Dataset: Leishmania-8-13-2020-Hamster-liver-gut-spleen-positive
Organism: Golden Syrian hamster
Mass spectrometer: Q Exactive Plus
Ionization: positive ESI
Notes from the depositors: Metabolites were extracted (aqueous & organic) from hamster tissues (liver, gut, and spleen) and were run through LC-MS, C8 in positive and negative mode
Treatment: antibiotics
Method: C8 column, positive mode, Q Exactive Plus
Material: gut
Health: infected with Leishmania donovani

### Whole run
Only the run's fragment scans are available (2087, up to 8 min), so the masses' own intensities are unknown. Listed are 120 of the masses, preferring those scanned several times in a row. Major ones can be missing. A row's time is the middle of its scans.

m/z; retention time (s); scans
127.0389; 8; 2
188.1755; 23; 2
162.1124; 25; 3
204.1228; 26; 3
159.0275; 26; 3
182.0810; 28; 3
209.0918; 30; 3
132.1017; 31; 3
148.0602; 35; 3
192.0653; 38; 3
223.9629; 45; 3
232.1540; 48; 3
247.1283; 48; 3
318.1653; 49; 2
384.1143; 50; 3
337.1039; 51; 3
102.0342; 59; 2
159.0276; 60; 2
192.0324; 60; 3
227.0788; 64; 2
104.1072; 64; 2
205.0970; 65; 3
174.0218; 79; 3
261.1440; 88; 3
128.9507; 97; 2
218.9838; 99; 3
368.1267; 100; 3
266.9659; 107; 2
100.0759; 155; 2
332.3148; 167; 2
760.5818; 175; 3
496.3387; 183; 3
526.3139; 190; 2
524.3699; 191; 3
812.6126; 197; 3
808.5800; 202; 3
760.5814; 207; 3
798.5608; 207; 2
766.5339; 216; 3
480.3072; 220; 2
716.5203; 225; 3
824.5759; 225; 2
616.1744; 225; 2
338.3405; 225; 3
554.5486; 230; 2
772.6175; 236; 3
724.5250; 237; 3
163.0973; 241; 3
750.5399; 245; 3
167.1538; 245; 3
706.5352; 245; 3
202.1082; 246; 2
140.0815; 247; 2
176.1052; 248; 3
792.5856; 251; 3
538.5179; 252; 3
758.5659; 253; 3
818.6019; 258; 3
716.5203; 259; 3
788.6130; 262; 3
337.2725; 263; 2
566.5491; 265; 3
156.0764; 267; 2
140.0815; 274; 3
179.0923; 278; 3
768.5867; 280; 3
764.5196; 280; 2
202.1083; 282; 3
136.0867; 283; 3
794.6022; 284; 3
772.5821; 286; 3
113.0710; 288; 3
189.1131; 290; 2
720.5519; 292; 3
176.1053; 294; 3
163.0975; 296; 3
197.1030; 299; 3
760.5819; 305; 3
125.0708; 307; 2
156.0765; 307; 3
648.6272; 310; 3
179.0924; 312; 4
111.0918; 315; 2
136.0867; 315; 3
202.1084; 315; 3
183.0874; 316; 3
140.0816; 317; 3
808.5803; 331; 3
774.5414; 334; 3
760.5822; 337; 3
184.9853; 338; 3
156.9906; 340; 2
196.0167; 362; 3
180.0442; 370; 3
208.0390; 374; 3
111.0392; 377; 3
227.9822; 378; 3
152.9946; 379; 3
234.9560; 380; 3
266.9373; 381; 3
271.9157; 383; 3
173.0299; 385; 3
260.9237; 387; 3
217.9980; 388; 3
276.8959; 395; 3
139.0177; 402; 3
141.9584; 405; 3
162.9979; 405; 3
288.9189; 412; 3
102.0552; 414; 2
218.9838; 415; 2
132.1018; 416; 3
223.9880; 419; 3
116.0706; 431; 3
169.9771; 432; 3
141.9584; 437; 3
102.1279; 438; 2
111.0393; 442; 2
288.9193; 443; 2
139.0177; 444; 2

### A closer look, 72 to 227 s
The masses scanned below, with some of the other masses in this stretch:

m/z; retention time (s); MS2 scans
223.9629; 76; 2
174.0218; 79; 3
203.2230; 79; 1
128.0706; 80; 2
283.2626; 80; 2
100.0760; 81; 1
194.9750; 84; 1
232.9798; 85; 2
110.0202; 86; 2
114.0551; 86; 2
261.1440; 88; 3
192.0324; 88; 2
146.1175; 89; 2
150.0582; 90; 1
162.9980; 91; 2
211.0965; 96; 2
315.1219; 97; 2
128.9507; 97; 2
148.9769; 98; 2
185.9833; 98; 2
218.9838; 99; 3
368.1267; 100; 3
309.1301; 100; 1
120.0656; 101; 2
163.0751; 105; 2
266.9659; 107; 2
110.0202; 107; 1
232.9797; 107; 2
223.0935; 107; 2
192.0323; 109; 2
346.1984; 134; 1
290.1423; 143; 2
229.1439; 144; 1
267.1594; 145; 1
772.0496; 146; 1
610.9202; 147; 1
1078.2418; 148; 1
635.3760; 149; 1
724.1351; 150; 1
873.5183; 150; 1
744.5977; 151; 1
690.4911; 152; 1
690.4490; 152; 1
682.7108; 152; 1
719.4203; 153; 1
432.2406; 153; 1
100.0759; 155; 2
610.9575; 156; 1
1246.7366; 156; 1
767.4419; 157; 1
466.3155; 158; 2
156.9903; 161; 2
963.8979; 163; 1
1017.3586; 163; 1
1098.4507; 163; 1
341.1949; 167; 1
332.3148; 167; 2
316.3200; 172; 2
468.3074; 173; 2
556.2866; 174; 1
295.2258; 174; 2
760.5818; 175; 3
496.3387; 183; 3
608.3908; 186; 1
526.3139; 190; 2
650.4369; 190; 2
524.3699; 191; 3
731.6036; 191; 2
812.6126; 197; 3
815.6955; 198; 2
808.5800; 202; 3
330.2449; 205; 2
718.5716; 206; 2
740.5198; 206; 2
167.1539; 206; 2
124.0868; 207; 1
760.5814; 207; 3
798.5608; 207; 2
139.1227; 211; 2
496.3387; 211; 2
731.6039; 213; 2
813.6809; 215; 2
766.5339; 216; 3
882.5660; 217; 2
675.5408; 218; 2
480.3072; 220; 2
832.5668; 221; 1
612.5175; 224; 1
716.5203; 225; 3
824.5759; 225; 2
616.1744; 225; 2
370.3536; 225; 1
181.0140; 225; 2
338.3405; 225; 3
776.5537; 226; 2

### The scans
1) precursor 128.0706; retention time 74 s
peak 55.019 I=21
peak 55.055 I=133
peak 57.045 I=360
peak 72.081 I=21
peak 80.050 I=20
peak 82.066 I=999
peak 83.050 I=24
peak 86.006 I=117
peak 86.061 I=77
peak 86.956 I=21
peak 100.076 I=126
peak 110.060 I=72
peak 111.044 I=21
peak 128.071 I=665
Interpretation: Ion formula C6H10NO2+; adduct and structure open.
Peaks:
m/z 128.071 precursor
m/z 110.060 C6H8NO+ loss of H2O
m/z 100.076 C5H10NO+ loss of CO
m/z 86.061 C4H8NO+ loss of C2H2O
m/z 82.066 C5H8N+ loss of CH2O2
m/z 55.055 C4H7+ loss of C2H3NO2

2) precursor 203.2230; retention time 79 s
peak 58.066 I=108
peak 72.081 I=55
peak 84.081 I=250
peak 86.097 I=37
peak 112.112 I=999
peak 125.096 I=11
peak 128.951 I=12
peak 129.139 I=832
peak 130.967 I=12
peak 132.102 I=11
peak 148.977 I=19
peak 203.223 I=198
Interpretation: Neutral formula C10H26N4 ([M+H]+); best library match Spermine, SMILES N(CCCN)CCCCNCCCN. (Organic nitrogen compounds / Organonitrogen compounds).
Peaks:
m/z 203.223 precursor
m/z 129.139 C7H17N2+ from *CCCCNCCCN
m/z 84.081 C5H10N+
m/z 72.081 C4H10N+
m/z 58.066 C3H8N+

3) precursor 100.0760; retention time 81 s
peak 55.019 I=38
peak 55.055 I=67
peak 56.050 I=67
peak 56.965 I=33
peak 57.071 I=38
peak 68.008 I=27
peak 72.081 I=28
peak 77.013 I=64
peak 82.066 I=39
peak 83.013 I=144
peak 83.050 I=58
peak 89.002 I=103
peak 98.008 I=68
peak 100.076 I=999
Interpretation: Ion formula C5H10NO+; adduct and structure open.

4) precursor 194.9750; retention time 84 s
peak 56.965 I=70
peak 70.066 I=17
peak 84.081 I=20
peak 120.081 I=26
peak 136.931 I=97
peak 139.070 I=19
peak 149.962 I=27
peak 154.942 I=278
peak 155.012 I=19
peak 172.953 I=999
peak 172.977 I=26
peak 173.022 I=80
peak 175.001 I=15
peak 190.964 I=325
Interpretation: Likely inorganic or metal-containing ion.

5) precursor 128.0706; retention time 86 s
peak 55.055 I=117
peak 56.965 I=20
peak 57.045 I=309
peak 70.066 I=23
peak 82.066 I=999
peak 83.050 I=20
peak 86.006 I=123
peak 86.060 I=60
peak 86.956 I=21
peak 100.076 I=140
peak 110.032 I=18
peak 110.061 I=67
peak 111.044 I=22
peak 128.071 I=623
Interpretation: Ion formula C6H10NO2+; adduct and structure open.
Peaks:
m/z 128.071 precursor
m/z 110.061 C6H8NO+ loss of H2O
m/z 100.076 C5H10NO+ loss of CO
m/z 86.060 C4H8NO+ loss of C2H2O
m/z 82.066 C5H8N+ loss of CH2O2
m/z 55.055 C4H7+ loss of C2H3NO2

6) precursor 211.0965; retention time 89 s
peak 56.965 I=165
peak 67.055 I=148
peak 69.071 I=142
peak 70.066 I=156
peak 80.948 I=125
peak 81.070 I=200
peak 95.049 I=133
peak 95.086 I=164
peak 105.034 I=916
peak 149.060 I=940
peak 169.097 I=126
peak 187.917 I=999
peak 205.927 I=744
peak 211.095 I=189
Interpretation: By mass alone: 95.086 C7H11+, 95.049 C6H7O+, 81.070 C6H9+, 70.066 C4H8N+, 69.071 C5H9+, 67.055 C5H7+. Often a marker: 70.066 (proline immonium); isomers are possible.

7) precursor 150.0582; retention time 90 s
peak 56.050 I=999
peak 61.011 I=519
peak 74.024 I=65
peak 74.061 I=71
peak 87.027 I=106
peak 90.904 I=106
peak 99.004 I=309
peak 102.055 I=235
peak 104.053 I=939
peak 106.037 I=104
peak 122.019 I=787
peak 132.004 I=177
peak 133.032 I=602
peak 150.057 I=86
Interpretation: [M+H]+ of C5H11NO2S, probably Methionine, CSCCC(N)C(=O)O. Likely class: Carboxylic acids and derivatives.
Candidates for C5H11NO2S [M+H]+, with the chance of each:
Methionine, CSCCC(N)C(=O)O (76%)
not listed (24%)
Peaks:
m/z 133.032 C5H9O2S+ loss of NH3
m/z 104.053 C4H10NS+ loss of CH2O2
m/z 102.055 C4H8NO2+ loss of CH4S
m/z 87.027 C4H7S+ loss of CH5NO2
m/z 74.061 C3H8NO+ loss of C2H4OS
m/z 74.024 C2H4NO2+ loss of C3H8S
m/z 61.011 C2H5S+ loss of C3H7NO2
m/z 56.050 C3H6N+ loss of C2H6O2S

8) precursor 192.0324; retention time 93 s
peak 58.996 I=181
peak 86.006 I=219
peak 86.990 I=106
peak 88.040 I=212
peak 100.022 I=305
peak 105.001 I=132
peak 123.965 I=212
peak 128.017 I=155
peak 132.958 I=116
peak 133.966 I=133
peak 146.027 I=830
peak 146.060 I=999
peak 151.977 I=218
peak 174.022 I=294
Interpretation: Likely formula C6H9NO4S ([M+H]+, ion C6H10NO4S+). Likely class: Carboxylic acids and derivatives.
Candidates for C6H9NO4S [M+H]+, with the chance of each:
2-methyl-1,3-thiazolidine-2,4-dicarboxylic acid, CC1(C(=O)O)NC(C(=O)O)CS1 (29%)
2-(carboxymethyl)-1,3-thiazolidine-4-carboxylic acid, O=C(O)CC1NC(C(=O)O)CS1 (16%)
thiomorpholine-3,5-dicarboxylic acid, O=C(O)C1CSCC(C(=O)O)N1 (9%)
not listed (46%)
Peaks:
m/z 174.022 C6H8NO3S+ loss of H2O
m/z 146.027 C5H8NO2S+ loss of CH2O2
m/z 132.958 C3HO4S+ loss of C3H9N
m/z 128.017 C5H6NOS+ loss of CH2O2 + H2O
m/z 105.001 C3H5O2S+ loss of C3H5NO2
m/z 100.022 C4H6NS+ loss of C2H4O4
m/z 88.040 C3H6NO2+
m/z 86.990 C3H3OS+
m/z 86.006 C3H4NS+
m/z 58.996 C2H3S+

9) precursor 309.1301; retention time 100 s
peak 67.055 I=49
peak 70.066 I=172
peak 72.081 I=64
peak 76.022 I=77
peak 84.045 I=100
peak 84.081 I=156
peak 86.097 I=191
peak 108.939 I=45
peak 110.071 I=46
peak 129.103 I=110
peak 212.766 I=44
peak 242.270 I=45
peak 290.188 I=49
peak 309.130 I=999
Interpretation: Tentative formulas, best first: C12H17N6O4+, score 0.68. The first would be C12H16N6O4 as [M+H]+. If C12H17N6O4+: fragments: 129.103 C6H13N2O+, 110.071 C5H8N3+, 86.097 C5H12N+, 84.081 C5H10N+, 84.045 C4H6NO+, 72.081 C4H10N+, 70.066 C4H8N+, 67.055 C5H7+.

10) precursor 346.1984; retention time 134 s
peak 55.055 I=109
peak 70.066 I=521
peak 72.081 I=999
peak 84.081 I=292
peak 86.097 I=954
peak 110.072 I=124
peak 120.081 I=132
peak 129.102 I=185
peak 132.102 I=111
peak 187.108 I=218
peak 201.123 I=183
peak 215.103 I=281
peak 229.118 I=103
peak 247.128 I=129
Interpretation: Tentative composition C15H28N3O6+.
Peaks:
m/z 247.128 C10H19N2O5+ loss of C5H9NO
m/z 229.118 C10H17N2O4+
m/z 215.103 C9H15N2O4+
m/z 201.123 C9H17N2O3+
m/z 187.108 C8H15N2O3+
m/z 132.102 C6H14NO2+
m/z 129.102 C6H13N2O+
m/z 120.081 C8H10N+
m/z 110.072 C5H8N3+
m/z 86.097 C5H12N+
m/z 84.081 C5H10N+
m/z 72.081 C4H10N+
m/z 70.066 C4H8N+
m/z 55.055 C4H7+

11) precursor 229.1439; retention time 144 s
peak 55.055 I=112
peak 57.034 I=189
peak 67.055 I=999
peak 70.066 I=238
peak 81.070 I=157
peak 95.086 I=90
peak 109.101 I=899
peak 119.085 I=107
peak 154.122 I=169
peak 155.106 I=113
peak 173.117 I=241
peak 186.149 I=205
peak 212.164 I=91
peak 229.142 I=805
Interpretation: By mass alone: 109.101 C8H13+, 95.086 C7H11+, 81.070 C6H9+, 70.066 C4H8N+, 67.055 C5H7+, 57.034 C3H5O+, 55.055 C4H7+. Often a marker: 70.066 (proline immonium); isomers are possible. Tentative formulas, best first: C13H17N4+, score 0.33.

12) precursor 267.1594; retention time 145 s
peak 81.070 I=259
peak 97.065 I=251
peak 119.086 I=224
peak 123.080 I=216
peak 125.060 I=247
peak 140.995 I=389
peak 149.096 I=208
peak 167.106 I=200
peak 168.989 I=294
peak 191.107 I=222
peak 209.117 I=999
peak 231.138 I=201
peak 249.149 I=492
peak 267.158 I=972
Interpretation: By mass alone: 119.086 C9H11+, 97.065 C6H9O+, 81.070 C6H9+.

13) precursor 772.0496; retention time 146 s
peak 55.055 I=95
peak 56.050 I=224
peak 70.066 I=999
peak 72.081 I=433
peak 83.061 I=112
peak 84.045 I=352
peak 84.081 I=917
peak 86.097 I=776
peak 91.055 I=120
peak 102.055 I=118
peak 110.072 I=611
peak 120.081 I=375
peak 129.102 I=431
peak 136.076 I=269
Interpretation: By mass alone: 120.081 C8H10N+, 110.072 C5H8N3+, 102.055 C4H8NO2+, 91.055 C7H7+, 86.097 C5H12N+, 84.081 C5H10N+, 84.045 C4H6NO+, 83.061 C4H7N2+, 72.081 C4H10N+, 70.066 C4H8N+, 56.050 C3H6N+, 55.055 C4H7+. Often a marker: 120.081 (phenylalanine immonium), 110.072 (histidine immonium), 86.097 (leucine or isoleucine immonium); isomers are possible.

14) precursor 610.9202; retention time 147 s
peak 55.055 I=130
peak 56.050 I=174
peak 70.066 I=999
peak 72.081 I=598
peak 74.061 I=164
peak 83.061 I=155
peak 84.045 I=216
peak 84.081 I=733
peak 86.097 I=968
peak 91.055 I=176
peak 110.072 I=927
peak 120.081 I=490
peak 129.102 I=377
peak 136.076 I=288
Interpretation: By mass alone: 120.081 C8H10N+, 110.072 C5H8N3+, 91.055 C7H7+, 86.097 C5H12N+, 84.081 C5H10N+, 84.045 C4H6NO+, 83.061 C4H7N2+, 74.061 C3H8NO+, 72.081 C4H10N+, 70.066 C4H8N+, 56.050 C3H6N+, 55.055 C4H7+. Often a marker: 120.081 (phenylalanine immonium), 110.072 (histidine immonium), 91.055 (benzyl or tropylium); isomers are possible.

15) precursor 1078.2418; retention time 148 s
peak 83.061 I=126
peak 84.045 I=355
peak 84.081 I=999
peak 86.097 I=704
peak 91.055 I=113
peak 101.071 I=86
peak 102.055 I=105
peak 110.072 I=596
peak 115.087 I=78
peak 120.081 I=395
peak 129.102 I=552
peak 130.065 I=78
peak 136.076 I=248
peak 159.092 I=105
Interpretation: By mass alone: 159.092 C10H11N2+, 130.065 C9H8N+, 120.081 C8H10N+, 115.087 C5H11N2O+, 110.072 C5H8N3+, 102.055 C4H8NO2+, 101.071 C4H9N2O+, 91.055 C7H7+, 86.097 C5H12N+, 84.081 C5H10N+, 84.045 C4H6NO+, 83.061 C4H7N2+. Often a marker: 120.081 (phenylalanine immonium), 110.072 (histidine immonium), 86.097 (leucine or isoleucine immonium); isomers are possible.

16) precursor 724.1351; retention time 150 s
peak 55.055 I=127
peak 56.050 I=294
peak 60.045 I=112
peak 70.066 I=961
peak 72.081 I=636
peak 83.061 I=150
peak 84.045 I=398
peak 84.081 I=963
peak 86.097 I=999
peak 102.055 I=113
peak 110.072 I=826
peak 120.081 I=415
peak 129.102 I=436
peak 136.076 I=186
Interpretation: By mass alone: 120.081 C8H10N+, 110.072 C5H8N3+, 102.055 C4H8NO2+, 86.097 C5H12N+, 84.081 C5H10N+, 84.045 C4H6NO+, 83.061 C4H7N2+, 72.081 C4H10N+, 70.066 C4H8N+, 60.045 C2H6NO+, 56.050 C3H6N+, 55.055 C4H7+. Often a marker: 120.081 (phenylalanine immonium), 110.072 (histidine immonium), 86.097 (leucine or isoleucine immonium); isomers are possible.

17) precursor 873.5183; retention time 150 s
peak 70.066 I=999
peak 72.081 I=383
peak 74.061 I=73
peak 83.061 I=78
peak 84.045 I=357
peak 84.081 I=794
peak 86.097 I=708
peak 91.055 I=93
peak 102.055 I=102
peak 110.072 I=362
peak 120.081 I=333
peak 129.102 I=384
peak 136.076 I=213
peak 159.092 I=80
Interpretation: By mass alone: 159.092 C10H11N2+, 120.081 C8H10N+, 110.072 C5H8N3+, 102.055 C4H8NO2+, 91.055 C7H7+, 86.097 C5H12N+, 84.081 C5H10N+, 84.045 C4H6NO+, 83.061 C4H7N2+, 74.061 C3H8NO+, 72.081 C4H10N+, 70.066 C4H8N+. Often a marker: 120.081 (phenylalanine immonium), 110.072 (histidine immonium), 86.097 (leucine or isoleucine immonium); isomers are possible.

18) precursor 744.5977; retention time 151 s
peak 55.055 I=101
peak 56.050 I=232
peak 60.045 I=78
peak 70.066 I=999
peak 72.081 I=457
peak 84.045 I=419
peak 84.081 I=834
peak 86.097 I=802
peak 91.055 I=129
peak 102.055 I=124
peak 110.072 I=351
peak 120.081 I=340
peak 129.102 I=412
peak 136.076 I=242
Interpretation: By mass alone: 120.081 C8H10N+, 110.072 C5H8N3+, 102.055 C4H8NO2+, 91.055 C7H7+, 86.097 C5H12N+, 84.081 C5H10N+, 84.045 C4H6NO+, 72.081 C4H10N+, 70.066 C4H8N+, 60.045 C2H6NO+, 56.050 C3H6N+, 55.055 C4H7+. Often a marker: 120.081 (phenylalanine immonium), 110.072 (histidine immonium), 86.097 (leucine or isoleucine immonium); isomers are possible.

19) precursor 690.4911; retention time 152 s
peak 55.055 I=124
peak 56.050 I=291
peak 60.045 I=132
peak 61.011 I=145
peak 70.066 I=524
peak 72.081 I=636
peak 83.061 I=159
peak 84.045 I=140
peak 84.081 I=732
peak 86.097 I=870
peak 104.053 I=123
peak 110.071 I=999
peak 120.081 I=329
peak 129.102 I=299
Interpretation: By mass alone: 120.081 C8H10N+, 110.071 C5H8N3+, 86.097 C5H12N+, 84.081 C5H10N+, 84.045 C4H6NO+, 83.061 C4H7N2+, 72.081 C4H10N+, 70.066 C4H8N+, 60.045 C2H6NO+, 56.050 C3H6N+, 55.055 C4H7+. Often a marker: 120.081 (phenylalanine immonium), 110.071 (histidine immonium), 86.097 (leucine or isoleucine immonium); isomers are possible.

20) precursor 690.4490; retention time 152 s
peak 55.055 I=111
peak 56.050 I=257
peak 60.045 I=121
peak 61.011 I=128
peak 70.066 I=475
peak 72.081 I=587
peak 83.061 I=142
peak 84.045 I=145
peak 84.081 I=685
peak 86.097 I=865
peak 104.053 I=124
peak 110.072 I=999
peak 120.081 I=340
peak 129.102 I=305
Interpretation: By mass alone: 120.081 C8H10N+, 110.072 C5H8N3+, 86.097 C5H12N+, 84.081 C5H10N+, 84.045 C4H6NO+, 83.061 C4H7N2+, 72.081 C4H10N+, 70.066 C4H8N+, 60.045 C2H6NO+, 56.050 C3H6N+, 55.055 C4H7+. Often a marker: 120.081 (phenylalanine immonium), 110.072 (histidine immonium), 86.097 (leucine or isoleucine immonium); isomers are possible.

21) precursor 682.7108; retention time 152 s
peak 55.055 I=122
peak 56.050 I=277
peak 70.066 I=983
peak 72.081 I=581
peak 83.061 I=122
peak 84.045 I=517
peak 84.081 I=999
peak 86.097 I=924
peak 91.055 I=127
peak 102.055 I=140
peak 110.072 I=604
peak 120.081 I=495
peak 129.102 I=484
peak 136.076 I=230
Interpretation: By mass alone: 120.081 C8H10N+, 110.072 C5H8N3+, 102.055 C4H8NO2+, 91.055 C7H7+, 86.097 C5H12N+, 84.081 C5H10N+, 84.045 C4H6NO+, 83.061 C4H7N2+, 72.081 C4H10N+, 70.066 C4H8N+, 56.050 C3H6N+, 55.055 C4H7+. Often a marker: 120.081 (phenylalanine immonium), 110.072 (histidine immonium), 84.081 (lysine or pipecolate immonium); isomers are possible.

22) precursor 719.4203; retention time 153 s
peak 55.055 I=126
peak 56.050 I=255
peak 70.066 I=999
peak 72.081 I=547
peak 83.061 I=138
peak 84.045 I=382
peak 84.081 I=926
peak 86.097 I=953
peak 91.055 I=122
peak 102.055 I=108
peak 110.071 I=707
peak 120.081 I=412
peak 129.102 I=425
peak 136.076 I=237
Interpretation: By mass alone: 120.081 C8H10N+, 110.071 C5H8N3+, 102.055 C4H8NO2+, 91.055 C7H7+, 86.097 C5H12N+, 84.081 C5H10N+, 84.045 C4H6NO+, 83.061 C4H7N2+, 72.081 C4H10N+, 70.066 C4H8N+, 56.050 C3H6N+, 55.055 C4H7+. Often a marker: 120.081 (phenylalanine immonium), 110.071 (histidine immonium), 86.097 (leucine or isoleucine immonium); isomers are possible.

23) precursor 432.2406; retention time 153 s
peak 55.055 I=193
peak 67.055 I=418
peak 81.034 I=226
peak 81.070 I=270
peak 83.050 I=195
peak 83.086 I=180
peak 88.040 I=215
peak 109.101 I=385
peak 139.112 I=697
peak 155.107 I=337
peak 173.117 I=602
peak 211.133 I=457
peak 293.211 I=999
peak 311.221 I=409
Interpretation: Tentative formulas, best first: C21H38NO6S+, score 0.80. If C21H38NO6S+: fragment formulas: 311.221 C18H31O4+, 293.211 C18H29O3+, 211.133 C12H19O3+, 173.117 C9H17O3+, 155.107 C9H15O2+, 139.112 C9H15O+, 109.101 C8H13+, 88.040 C3H6NO2+, 83.086 C6H11+, 83.050 C5H7O+, 81.070 C6H9+, 81.034 C5H5O+, 67.055 C5H7+, 55.055 C4H7+.

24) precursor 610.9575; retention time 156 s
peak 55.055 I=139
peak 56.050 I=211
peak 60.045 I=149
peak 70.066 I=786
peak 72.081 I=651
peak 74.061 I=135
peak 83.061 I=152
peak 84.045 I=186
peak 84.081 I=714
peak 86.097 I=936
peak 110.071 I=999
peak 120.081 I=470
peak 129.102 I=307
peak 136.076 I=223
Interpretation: By mass alone: 120.081 C8H10N+, 110.071 C5H8N3+, 86.097 C5H12N+, 84.081 C5H10N+, 84.045 C4H6NO+, 83.061 C4H7N2+, 74.061 C3H8NO+, 72.081 C4H10N+, 70.066 C4H8N+, 60.045 C2H6NO+, 56.050 C3H6N+, 55.055 C4H7+. Often a marker: 120.081 (phenylalanine immonium), 110.071 (histidine immonium), 86.097 (leucine or isoleucine immonium); isomers are possible.

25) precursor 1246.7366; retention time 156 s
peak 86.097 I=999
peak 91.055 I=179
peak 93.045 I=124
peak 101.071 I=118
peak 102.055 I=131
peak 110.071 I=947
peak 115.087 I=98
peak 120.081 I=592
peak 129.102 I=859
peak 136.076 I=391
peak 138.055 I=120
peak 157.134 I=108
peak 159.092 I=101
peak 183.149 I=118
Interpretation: By mass alone: 159.092 C10H11N2+, 120.081 C8H10N+, 115.087 C5H11N2O+, 110.071 C5H8N3+, 102.055 C4H8NO2+, 101.071 C4H9N2O+, 93.045 C5H5N2+, 91.055 C7H7+, 86.097 C5H12N+. Often a marker: 120.081 (phenylalanine immonium), 110.071 (histidine immonium), 91.055 (benzyl or tropylium); isomers are possible.

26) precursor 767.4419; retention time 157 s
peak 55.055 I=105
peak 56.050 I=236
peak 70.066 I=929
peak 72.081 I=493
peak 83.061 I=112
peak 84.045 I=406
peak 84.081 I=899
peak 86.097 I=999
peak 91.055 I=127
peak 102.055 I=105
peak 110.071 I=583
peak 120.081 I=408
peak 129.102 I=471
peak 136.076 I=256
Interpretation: By mass alone: 120.081 C8H10N+, 110.071 C5H8N3+, 102.055 C4H8NO2+, 91.055 C7H7+, 86.097 C5H12N+, 84.081 C5H10N+, 84.045 C4H6NO+, 83.061 C4H7N2+, 72.081 C4H10N+, 70.066 C4H8N+, 56.050 C3H6N+, 55.055 C4H7+. Often a marker: 120.081 (phenylalanine immonium), 110.071 (histidine immonium), 86.097 (leucine or isoleucine immonium); isomers are possible.

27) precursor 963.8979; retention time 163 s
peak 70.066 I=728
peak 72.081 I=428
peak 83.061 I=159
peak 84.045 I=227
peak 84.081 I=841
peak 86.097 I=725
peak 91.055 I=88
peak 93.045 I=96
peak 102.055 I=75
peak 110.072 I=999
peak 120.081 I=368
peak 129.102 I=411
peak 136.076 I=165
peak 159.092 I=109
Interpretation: By mass alone: 159.092 C10H11N2+, 120.081 C8H10N+, 110.072 C5H8N3+, 102.055 C4H8NO2+, 93.045 C5H5N2+, 91.055 C7H7+, 86.097 C5H12N+, 84.081 C5H10N+, 84.045 C4H6NO+, 83.061 C4H7N2+, 72.081 C4H10N+, 70.066 C4H8N+. Often a marker: 120.081 (phenylalanine immonium), 110.072 (histidine immonium), 86.097 (leucine or isoleucine immonium); isomers are possible.

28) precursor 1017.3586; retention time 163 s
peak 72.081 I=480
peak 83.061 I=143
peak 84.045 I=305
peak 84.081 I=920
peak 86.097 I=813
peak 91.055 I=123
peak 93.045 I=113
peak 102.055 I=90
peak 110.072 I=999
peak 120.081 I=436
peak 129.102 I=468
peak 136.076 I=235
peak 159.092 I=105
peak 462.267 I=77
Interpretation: By mass alone: 159.092 C10H11N2+, 120.081 C8H10N+, 110.072 C5H8N3+, 102.055 C4H8NO2+, 93.045 C5H5N2+, 91.055 C7H7+, 86.097 C5H12N+, 84.081 C5H10N+, 84.045 C4H6NO+, 83.061 C4H7N2+, 72.081 C4H10N+. Often a marker: 120.081 (phenylalanine immonium), 110.072 (histidine immonium), 84.081 (lysine or pipecolate immonium); isomers are possible.

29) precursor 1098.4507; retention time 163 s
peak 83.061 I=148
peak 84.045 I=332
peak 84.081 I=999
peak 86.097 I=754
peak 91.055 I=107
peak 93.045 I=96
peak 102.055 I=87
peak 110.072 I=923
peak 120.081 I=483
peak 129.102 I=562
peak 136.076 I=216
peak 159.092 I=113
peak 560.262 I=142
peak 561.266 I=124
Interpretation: By mass alone: 159.092 C10H11N2+, 120.081 C8H10N+, 110.072 C5H8N3+, 102.055 C4H8NO2+, 93.045 C5H5N2+, 91.055 C7H7+, 86.097 C5H12N+, 84.081 C5H10N+, 84.045 C4H6NO+, 83.061 C4H7N2+. Often a marker: 120.081 (phenylalanine immonium), 110.072 (histidine immonium), 84.081 (lysine or pipecolate immonium); isomers are possible.

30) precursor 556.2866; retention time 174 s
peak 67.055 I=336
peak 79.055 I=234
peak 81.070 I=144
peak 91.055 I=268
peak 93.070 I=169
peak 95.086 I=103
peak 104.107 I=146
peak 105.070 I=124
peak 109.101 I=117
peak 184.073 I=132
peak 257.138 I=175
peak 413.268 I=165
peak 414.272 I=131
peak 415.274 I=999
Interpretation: By mass alone: 109.101 C8H13+, 105.070 C8H9+, 104.107 C5H14NO+, 95.086 C7H11+, 93.070 C7H9+, 91.055 C7H7+, 81.070 C6H9+, 79.055 C6H7+, 67.055 C5H7+. Often a marker: 91.055 (benzyl or tropylium); isomers are possible.

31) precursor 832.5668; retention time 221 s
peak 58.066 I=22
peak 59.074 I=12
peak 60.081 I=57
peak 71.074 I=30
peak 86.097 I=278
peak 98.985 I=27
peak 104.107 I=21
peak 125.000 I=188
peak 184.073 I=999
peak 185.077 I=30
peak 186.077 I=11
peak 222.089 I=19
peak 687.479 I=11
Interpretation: Tentative composition C44H83NO11P+. Likely class: Glycerophospholipids.
Peaks:
m/z 184.073 C5H15NO4P+
m/z 125.000 C2H6O4P+
m/z 86.097 C5H12N+
m/z 60.081 C3H10N+

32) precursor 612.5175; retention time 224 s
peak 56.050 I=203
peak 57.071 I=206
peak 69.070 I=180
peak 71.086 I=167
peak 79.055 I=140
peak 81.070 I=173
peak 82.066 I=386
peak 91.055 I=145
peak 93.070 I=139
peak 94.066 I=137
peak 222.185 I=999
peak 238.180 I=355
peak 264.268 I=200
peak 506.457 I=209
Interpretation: Tentative formulas, best first: C36H70NO6+, score 0.86. If C36H70NO6+: fragment formulas: 506.457 C32H60NO3+, 238.180 C14H24NO2+, 222.185 C14H24NO+, 93.070 C7H9+, 91.055 C7H7+, 81.070 C6H9+, 79.055 C6H7+, 71.086 C5H11+, 69.070 C5H9+, 57.071 C4H9+.

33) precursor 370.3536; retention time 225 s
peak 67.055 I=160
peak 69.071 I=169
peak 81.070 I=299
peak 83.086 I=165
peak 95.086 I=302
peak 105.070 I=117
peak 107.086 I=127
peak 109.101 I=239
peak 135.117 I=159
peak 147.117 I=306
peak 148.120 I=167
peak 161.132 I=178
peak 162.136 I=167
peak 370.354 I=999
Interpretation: Ion formula C27H45+; adduct and structure open. Likely class: Steroids and steroid derivatives. The selected precursor is its M+1 isotope peak.

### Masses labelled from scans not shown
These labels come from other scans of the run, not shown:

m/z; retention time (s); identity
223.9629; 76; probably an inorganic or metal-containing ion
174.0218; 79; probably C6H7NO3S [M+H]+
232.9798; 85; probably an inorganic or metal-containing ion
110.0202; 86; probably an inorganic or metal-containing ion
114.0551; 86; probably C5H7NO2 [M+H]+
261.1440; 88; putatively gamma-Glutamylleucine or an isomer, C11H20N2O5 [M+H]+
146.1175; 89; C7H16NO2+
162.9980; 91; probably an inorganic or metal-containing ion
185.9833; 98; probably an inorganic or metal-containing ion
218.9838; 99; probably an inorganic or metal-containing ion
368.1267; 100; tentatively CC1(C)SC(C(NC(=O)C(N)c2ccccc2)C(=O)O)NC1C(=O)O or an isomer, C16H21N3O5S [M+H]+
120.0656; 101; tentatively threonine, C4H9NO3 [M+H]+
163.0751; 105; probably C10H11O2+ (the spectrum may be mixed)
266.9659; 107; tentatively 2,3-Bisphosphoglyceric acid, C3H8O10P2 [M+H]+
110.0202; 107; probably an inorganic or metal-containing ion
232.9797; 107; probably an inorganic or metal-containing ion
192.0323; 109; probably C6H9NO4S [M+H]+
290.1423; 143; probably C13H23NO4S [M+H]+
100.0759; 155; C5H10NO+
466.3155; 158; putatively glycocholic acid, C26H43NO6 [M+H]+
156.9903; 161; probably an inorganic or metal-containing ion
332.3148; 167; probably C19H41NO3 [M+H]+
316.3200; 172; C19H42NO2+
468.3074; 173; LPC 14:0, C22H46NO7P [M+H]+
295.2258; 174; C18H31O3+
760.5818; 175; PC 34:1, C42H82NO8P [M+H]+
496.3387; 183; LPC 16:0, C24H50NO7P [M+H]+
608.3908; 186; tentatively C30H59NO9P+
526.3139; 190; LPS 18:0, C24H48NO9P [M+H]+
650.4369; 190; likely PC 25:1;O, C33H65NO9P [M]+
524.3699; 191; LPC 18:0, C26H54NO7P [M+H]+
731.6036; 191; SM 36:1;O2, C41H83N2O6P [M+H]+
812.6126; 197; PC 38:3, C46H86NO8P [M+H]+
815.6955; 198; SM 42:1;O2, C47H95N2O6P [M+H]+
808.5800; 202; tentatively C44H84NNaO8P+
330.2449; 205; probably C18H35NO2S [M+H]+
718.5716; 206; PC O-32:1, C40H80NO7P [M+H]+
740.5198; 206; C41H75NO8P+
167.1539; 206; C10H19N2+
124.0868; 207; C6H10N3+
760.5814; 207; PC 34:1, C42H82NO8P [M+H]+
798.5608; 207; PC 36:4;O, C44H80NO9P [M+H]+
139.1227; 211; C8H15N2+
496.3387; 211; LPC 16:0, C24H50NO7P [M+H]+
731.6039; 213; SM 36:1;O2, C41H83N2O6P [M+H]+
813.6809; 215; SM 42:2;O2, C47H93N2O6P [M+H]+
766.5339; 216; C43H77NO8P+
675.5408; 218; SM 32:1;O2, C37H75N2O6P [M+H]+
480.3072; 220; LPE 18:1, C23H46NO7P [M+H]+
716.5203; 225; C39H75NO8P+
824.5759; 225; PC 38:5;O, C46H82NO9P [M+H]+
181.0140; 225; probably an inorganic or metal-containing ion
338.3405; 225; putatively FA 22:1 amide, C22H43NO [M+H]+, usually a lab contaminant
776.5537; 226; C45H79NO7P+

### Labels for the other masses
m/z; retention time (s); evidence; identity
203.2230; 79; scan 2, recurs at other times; putatively Spermine, C10H26N4 [M+H]+ (perhaps background, or a peak's tail)
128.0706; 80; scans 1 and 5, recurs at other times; C6H10NO2+ (perhaps background, or a peak's tail)
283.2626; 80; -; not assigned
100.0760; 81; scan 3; probably C5H10NO+
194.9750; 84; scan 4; probably an inorganic or metal-containing ion
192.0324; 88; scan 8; probably C6H9NO4S [M+H]+
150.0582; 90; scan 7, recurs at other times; likely Methionine, C5H11NO2S [M+H]+ (perhaps background, or a peak's tail)
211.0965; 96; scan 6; not assigned
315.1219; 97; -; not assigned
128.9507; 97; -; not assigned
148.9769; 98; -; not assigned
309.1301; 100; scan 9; not assigned
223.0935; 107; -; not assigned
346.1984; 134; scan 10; tentatively C15H28N3O6+
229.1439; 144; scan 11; not assigned
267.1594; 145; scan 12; not assigned
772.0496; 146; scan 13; not assigned
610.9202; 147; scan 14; not assigned
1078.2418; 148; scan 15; not assigned
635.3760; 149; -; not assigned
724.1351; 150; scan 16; not assigned
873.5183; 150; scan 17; not assigned
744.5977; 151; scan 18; not assigned
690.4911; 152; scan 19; not assigned
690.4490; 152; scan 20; not assigned
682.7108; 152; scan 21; not assigned
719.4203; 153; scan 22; not assigned
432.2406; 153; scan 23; not assigned
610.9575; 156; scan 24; not assigned
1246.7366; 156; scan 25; not assigned
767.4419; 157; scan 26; not assigned
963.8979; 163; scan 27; not assigned
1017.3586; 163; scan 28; not assigned
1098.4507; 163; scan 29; not assigned
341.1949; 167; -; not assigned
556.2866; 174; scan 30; not assigned
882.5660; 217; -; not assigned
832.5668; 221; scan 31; tentatively C44H83NO11P+
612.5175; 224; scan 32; not assigned
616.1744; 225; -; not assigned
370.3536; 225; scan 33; perhaps an isotope peak of C27H45+